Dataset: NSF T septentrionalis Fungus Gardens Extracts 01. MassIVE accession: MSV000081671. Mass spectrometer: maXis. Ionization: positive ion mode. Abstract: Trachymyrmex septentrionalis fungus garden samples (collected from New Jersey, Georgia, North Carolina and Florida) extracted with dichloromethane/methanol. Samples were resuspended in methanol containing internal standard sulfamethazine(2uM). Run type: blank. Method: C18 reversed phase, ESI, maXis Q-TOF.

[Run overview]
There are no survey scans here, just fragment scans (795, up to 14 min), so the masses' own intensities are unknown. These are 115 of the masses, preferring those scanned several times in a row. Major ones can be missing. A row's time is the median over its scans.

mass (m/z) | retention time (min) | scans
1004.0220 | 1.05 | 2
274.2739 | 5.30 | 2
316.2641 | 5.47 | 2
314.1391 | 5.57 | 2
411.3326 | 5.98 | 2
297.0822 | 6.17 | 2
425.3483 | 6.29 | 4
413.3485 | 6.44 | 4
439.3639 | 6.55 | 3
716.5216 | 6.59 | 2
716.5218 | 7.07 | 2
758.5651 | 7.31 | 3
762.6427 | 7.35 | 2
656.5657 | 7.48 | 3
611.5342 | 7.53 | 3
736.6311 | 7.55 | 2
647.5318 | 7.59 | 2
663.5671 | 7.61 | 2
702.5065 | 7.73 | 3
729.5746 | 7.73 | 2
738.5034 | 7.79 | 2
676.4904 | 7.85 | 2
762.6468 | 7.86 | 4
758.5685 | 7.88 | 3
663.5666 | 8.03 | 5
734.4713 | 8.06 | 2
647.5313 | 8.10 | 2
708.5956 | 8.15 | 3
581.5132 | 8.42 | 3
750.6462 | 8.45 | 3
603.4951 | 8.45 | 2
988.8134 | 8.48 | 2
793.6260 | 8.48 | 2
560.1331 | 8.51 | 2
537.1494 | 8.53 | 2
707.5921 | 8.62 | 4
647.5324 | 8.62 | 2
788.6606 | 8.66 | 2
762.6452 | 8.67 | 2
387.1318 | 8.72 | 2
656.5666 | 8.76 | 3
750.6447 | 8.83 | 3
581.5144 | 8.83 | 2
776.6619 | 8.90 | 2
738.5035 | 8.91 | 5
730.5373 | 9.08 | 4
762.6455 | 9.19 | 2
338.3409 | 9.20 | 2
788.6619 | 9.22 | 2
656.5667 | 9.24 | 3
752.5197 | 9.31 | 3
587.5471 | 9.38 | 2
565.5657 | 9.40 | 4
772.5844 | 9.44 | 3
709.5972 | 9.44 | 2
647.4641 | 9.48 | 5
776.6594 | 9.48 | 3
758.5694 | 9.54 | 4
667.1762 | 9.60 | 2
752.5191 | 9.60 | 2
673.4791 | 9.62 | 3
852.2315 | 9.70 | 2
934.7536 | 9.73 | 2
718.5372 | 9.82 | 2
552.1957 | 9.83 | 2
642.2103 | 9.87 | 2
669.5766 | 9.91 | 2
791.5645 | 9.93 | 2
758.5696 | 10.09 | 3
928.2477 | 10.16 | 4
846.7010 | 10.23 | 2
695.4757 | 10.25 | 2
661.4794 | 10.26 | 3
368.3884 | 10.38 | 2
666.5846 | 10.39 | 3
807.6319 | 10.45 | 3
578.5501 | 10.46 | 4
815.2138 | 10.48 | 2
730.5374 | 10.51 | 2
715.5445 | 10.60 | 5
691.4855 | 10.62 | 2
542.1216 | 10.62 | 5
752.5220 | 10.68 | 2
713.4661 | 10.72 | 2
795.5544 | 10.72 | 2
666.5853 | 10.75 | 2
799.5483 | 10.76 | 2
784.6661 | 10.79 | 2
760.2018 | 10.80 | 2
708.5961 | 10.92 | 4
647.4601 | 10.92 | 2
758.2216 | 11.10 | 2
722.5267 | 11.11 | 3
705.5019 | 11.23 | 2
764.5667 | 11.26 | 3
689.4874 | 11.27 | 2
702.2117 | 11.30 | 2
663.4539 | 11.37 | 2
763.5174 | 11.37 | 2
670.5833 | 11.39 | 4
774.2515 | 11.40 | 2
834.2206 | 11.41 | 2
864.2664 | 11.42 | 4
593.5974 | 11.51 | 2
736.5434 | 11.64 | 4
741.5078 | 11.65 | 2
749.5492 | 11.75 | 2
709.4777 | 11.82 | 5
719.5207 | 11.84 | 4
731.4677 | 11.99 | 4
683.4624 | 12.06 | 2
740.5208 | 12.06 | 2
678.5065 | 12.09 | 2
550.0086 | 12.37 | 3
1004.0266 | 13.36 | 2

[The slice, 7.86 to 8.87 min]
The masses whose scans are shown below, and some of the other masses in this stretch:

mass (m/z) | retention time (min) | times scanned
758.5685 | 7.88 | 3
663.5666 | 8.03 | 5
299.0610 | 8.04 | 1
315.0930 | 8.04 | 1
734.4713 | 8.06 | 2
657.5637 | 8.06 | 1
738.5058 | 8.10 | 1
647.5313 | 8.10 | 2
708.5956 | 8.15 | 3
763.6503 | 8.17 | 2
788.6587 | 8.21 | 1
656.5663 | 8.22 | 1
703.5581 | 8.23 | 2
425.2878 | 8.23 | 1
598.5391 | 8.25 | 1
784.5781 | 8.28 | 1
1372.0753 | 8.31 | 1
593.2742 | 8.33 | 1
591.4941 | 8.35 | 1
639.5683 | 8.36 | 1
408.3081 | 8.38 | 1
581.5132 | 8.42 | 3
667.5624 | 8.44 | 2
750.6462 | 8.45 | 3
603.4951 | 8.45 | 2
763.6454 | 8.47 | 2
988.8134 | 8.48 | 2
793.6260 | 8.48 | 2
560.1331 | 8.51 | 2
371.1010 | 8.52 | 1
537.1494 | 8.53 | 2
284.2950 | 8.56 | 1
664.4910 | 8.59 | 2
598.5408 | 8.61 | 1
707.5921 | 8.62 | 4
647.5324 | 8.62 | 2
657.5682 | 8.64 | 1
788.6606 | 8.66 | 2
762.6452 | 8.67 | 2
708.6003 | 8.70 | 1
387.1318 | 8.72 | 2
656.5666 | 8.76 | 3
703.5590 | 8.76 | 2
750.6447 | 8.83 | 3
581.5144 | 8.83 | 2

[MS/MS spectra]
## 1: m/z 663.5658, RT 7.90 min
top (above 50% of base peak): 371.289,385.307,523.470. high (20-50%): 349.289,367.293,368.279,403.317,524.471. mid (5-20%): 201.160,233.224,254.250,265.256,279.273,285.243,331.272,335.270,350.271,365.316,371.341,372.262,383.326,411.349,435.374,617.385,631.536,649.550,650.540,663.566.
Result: Tentative composition C40H75N2O5+. Another ion of the same compound would help confirm this.
Annotated peaks:
- m/z 201.160 C10H21N2O2+
- m/z 285.243 C17H33O3+
- m/z 335.270 C20H35N2O2+
- m/z 349.289 C26H37+
- m/z 350.271 C24H34N2+•
- m/z 365.316 C22H41N2O2+
- m/z 367.293 C21H39N2O3+
- m/z 368.279 C21H38NO4+
- m/z 371.289 C20H39N2O4+
- m/z 371.341 C25H43N2+
- m/z 383.326 C22H43N2O3+
- m/z 385.307 C21H41N2O4+
- m/z 403.317 C21H43N2O5+
- m/z 523.470 C33H63O4+
- m/z 649.550 C39H73N2O5+ (CH2 lost)
- m/z 663.566 C40H75N2O5+ precursor

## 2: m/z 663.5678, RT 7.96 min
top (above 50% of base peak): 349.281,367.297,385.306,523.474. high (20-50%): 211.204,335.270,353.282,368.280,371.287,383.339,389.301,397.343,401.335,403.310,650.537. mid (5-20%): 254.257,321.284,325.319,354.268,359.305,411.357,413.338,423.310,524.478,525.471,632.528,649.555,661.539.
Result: Ranked ion formulas (unconfirmed): C40H75N2O5+ 0.12. Neutral losses: CH5N to 632.528.

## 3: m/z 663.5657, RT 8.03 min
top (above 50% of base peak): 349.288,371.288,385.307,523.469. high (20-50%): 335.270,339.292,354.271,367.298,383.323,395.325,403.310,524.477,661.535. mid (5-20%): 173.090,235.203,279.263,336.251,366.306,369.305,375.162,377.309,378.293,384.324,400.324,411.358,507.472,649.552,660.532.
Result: Tentative composition C40H75N2O5+.
Annotated peaks:
- m/z 335.270 C20H35N2O2+
- m/z 339.292 C24H37N+•
- m/z 349.288 C26H37+
- m/z 371.288 C20H39N2O4+
- m/z 385.307 C21H41N2O4+
- m/z 395.325 C23H43N2O3+
- m/z 411.358 C24H47N2O3+
- m/z 523.469 C33H63O4+
- m/z 649.552 C39H73N2O5+ (CH2 lost)

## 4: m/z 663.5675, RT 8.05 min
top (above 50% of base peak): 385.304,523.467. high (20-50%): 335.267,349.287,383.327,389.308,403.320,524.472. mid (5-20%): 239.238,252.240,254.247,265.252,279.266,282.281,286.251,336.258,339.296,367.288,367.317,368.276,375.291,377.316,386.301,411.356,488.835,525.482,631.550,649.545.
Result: Tentative composition C40H75N2O5+. Another ion of the same compound would help confirm this.

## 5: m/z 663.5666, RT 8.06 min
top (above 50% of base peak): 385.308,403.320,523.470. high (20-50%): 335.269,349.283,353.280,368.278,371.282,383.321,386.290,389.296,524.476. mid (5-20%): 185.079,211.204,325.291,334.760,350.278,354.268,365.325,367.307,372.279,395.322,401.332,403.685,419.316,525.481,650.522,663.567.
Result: Tentative composition C40H75N2O5+. Another ion of the same compound would help confirm this.
Annotated peaks:
- m/z 335.269 C20H35N2O2+
- m/z 349.283 C21H37N2O2+
- m/z 353.280 C20H37N2O3+
- m/z 354.268 C23H34N2O+•
- m/z 368.278 C21H38NO4+
- m/z 386.290 C21H40NO5+
- m/z 403.320 C26H43O3+
- m/z 419.316 C26H43O4+
- m/z 523.470 C33H63O4+
- m/z 663.567 C40H75N2O5+ precursor

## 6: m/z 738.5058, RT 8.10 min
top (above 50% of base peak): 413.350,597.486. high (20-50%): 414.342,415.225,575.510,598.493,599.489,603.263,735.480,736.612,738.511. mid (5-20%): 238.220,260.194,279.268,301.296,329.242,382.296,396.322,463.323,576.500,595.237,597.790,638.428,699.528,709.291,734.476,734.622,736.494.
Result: Lipid: PE 36:5 (C41H72NO8P, [M+H]+).
Annotated peaks:
- m/z 279.268 C19H35O+
- m/z 382.296 C22H40NO4+
- m/z 396.322 C20H47NO4P+
- m/z 415.225 C21H36O6P+
- m/z 463.323 C27H46NO3P+•
- m/z 576.500 C36H66NO4+
- m/z 597.486 C39H65O4+
- m/z 598.493 C35H69NO4P+
- m/z 638.428 C36H63O7P+•
- m/z 738.511 C41H73NO8P+ precursor

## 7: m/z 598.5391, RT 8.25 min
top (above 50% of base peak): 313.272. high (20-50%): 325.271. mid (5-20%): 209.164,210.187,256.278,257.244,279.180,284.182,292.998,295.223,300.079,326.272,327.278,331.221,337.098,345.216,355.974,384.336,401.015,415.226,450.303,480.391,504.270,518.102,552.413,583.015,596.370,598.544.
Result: diacylglycerol; DG 16:0_17:1; C36H68O5; [M+NH4]+.
Annotated peaks:
- m/z 313.272 C19H37O3+
- m/z 598.544 C36H72NO5+ precursor

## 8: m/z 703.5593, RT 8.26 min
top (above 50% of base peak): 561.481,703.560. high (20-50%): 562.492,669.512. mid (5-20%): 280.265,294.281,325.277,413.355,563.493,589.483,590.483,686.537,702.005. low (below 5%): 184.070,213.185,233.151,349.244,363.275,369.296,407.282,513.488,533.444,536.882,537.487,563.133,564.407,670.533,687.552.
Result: Tentative composition C40H76N2NaO6+. Another ion of the same compound would help confirm this.
Annotated peaks:
- m/z 213.185 C13H25O2+
- m/z 233.151 C13H22NaO2+
- m/z 325.277 C23H35N+•
- m/z 369.296 C20H42NaO4+
- m/z 513.488 C32H65O4+
- m/z 561.481 C31H65N2O6+
- m/z 703.560 C40H76N2NaO6+ precursor

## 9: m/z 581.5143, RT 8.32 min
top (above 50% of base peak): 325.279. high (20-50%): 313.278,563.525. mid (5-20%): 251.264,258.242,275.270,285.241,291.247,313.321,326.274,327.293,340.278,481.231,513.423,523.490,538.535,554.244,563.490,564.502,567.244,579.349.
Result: Composition C36H69O5+; not identified further. A better scan would help confirm this. Some main peaks are unassigned, so the spectrum may be mixed.

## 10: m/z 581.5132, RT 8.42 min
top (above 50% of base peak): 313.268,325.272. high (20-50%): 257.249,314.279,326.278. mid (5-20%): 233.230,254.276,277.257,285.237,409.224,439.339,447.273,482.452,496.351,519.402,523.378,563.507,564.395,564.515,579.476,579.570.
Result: C36H69O5+; most likely C36H68O5 as [M+H]+. No structure assigned. Some main peaks are unassigned, so the spectrum may be mixed.

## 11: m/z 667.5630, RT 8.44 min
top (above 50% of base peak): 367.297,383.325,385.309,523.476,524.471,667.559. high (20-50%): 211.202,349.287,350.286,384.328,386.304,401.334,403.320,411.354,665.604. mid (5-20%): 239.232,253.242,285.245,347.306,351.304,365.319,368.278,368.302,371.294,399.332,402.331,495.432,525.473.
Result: Tentative composition C39H75N2O6+. A better scan would help confirm this.

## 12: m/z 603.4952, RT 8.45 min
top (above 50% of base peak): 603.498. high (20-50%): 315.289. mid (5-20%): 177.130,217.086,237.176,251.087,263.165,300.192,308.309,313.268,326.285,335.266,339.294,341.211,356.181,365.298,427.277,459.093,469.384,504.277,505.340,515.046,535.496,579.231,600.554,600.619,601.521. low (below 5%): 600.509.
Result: Elutes with scan 10, and together they fit one molecule, C36H68O5, as [M+H]+ there and [M+Na]+ here. So this ion is probably C36H68NaO5+.

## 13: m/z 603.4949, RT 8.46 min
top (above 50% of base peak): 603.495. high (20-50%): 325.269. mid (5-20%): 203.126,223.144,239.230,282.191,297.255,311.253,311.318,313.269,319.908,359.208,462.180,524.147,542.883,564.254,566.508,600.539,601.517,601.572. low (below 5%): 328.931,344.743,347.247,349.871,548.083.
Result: Elutes with scan 10, and the two masses fit one molecule, C36H68O5, as [M+H]+ there and [M+Na]+ here. The ion is then C36H68NaO5+.

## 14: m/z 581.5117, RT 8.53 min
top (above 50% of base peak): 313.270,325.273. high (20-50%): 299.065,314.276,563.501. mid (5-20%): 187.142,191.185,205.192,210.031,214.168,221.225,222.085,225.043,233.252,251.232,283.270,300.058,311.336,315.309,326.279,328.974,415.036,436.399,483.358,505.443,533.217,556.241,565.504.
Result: Composition C36H69O5+; not identified further. Some main peaks are unassigned, so the spectrum may be mixed.

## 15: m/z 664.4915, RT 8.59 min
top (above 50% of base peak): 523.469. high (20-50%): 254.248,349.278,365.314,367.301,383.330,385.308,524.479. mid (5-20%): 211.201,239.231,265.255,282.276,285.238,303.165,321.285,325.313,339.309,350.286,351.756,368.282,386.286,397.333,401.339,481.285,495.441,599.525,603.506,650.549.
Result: [M+H]+ of PE 30:0, C35H70NO8P (rule-based lipid annotation).
Annotated peaks:
- m/z 254.248 C16H32NO+
- m/z 495.441 C31H59O4+

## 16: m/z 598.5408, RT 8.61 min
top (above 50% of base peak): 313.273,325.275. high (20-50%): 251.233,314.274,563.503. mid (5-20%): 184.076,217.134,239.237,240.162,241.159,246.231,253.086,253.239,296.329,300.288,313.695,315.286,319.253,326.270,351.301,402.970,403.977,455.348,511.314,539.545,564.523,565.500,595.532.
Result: Composition C36H72NO5+; not identified further.
Annotated peaks:
- m/z 239.237 C16H31O+
- m/z 241.159 C17H21O+
- m/z 313.273 C19H37O3+
- m/z 325.275 C23H35N+•
- m/z 326.270 C19H36NO3+
- m/z 563.503 C36H67O4+ (H2O + NH3 lost)

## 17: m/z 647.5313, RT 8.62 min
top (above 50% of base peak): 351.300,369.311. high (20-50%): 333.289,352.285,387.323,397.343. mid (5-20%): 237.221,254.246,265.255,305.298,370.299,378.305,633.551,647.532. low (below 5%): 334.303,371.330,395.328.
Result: C37H72N2NaO5+; most likely C37H72N2O5 as [M+Na]+. No structure assigned. Another ion of the same compound would help confirm this.
Annotated peaks:
- m/z 237.221 C16H29O+
- m/z 254.246 C16H32NO+
- m/z 333.289 C21H37N2O+
- m/z 351.300 C21H39N2O2+
- m/z 352.285 C21H38NO3+
- m/z 395.328 C23H43N2O3+
- m/z 647.532 C37H72N2NaO5+ precursor

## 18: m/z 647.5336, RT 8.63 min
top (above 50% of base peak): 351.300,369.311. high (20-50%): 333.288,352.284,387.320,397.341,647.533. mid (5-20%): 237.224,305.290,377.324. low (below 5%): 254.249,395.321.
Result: C37H72N2NaO5+; most likely C37H72N2O5 as [M+Na]+. No structure assigned. Another ion of the same compound would help confirm this.
Annotated peaks:
- m/z 254.249 C16H32NO+
- m/z 333.288 C19H38N2NaO+
- m/z 352.284 C21H38NO3+
- m/z 369.311 C21H41N2O3+
- m/z 377.324 C21H45O5+
- m/z 387.320 C21H43N2O4+
- m/z 647.533 C37H72N2NaO5+ precursor

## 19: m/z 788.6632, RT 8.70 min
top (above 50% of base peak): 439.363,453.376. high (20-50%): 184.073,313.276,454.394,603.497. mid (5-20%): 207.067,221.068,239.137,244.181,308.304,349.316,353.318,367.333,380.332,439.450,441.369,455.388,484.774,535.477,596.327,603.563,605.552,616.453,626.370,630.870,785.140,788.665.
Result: Tentative composition C44H91N3O6P+.
Annotated peaks:
- m/z 184.073 C5H15NO4P+
- m/z 221.068 C7H14N2O4P+
- m/z 308.304 C19H38N3+
- m/z 367.333 C22H43N2O2+
- m/z 380.332 C27H42N+
- m/z 439.363 C22H52N2O4P+
- m/z 439.450 C29H59O2+
- m/z 788.665 C44H91N3O6P+ precursor

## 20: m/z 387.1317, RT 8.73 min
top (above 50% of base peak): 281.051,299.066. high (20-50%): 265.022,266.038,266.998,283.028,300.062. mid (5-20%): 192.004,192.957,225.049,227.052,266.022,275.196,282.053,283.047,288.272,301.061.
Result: Likely siloxane background ion.

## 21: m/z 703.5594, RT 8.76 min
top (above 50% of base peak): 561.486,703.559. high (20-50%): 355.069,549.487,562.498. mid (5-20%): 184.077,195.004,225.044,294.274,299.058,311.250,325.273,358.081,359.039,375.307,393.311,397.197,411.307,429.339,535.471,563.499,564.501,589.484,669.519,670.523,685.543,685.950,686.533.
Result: Tentative composition C40H76N2NaO6+. Another ion of the same compound would help confirm this.
Annotated peaks:
- m/z 325.273 C20H37O3+
- m/z 393.311 C23H41N2O3+
- m/z 411.307 C22H44NaO5+
- m/z 589.484 C37H65O5+
- m/z 686.533 C40H73NNaO6+ (NH3 lost)
- m/z 703.559 C40H76N2NaO6+ precursor

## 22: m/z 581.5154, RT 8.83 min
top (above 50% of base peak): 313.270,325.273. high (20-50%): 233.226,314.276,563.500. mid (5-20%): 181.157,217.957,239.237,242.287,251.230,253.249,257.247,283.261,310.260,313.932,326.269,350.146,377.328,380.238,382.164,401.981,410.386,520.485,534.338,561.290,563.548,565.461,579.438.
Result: Tentative composition C36H69O5+. Class: Glycerolipids.
Annotated peaks:
- m/z 233.226 C17H29+
- m/z 239.237 C16H31O+
- m/z 257.247 C16H33O2+
- m/z 325.273 C20H37O3+
- m/z 563.500 C36H67O4+ (H2O lost)

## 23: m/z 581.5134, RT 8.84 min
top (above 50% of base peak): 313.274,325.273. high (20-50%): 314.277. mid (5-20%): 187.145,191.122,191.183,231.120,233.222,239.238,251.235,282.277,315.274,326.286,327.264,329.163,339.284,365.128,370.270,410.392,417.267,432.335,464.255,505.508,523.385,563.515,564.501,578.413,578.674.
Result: C36H69O5+; most likely C36H68O5 as [M+H]+. No structure assigned.
Annotated peaks:
- m/z 313.274 C19H37O3+
- m/z 325.273 C20H37O3+

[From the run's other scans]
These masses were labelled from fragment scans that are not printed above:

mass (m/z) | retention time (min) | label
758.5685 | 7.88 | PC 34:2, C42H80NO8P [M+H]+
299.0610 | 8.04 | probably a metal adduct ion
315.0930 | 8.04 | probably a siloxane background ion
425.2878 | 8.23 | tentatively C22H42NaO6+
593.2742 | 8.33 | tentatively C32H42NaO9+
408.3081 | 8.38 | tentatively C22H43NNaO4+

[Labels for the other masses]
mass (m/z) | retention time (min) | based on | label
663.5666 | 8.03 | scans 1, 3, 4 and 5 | tentatively C40H75N2O5+
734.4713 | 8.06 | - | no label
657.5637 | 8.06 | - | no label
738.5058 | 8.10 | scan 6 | PE 36:5, C41H72NO8P [M+H]+
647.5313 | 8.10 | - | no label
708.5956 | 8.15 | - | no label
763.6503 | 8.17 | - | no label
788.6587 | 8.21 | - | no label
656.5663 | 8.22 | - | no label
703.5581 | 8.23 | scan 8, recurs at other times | tentatively C40H76N2NaO6+ (perhaps background, or a peak's tail)
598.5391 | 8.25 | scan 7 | DG 16:0_17:1, C36H68O5 [M+NH4]+
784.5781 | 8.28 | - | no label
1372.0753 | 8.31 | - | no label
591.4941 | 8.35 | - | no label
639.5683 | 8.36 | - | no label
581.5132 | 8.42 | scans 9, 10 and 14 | probably C36H68O5 [M+H]+ (the spectrum may be mixed)
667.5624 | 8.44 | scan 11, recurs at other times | tentatively C39H75N2O6+ (perhaps background, or a peak's tail)
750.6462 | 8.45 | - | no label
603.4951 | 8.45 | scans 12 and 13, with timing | probably [M+Na]+ of the molecule that gives 581.5132 (C36H68O5)
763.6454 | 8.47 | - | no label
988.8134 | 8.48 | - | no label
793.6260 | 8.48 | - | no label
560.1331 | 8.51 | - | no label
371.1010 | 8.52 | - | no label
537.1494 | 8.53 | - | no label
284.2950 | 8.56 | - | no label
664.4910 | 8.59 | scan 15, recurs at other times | PE 30:0, C35H70NO8P [M+H]+ (perhaps background, or a peak's tail)
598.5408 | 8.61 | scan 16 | C36H72NO5+
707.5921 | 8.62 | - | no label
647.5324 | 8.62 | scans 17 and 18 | probably C37H72N2O5 [M+Na]+
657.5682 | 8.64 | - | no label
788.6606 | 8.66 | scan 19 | tentatively C44H91N3O6P+
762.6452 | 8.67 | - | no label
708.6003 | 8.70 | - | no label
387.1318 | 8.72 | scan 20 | probably a siloxane background ion
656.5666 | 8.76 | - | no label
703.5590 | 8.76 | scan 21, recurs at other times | tentatively C40H76N2NaO6+ (perhaps background, or a peak's tail)
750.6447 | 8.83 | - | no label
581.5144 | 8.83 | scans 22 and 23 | probably C36H68O5 [M+H]+

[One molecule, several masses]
- At 8.42 min, 2 masses probably come from one molecule, C36H68O5: 581.5132 [M+H]+ and 603.4951 [M+Na]+.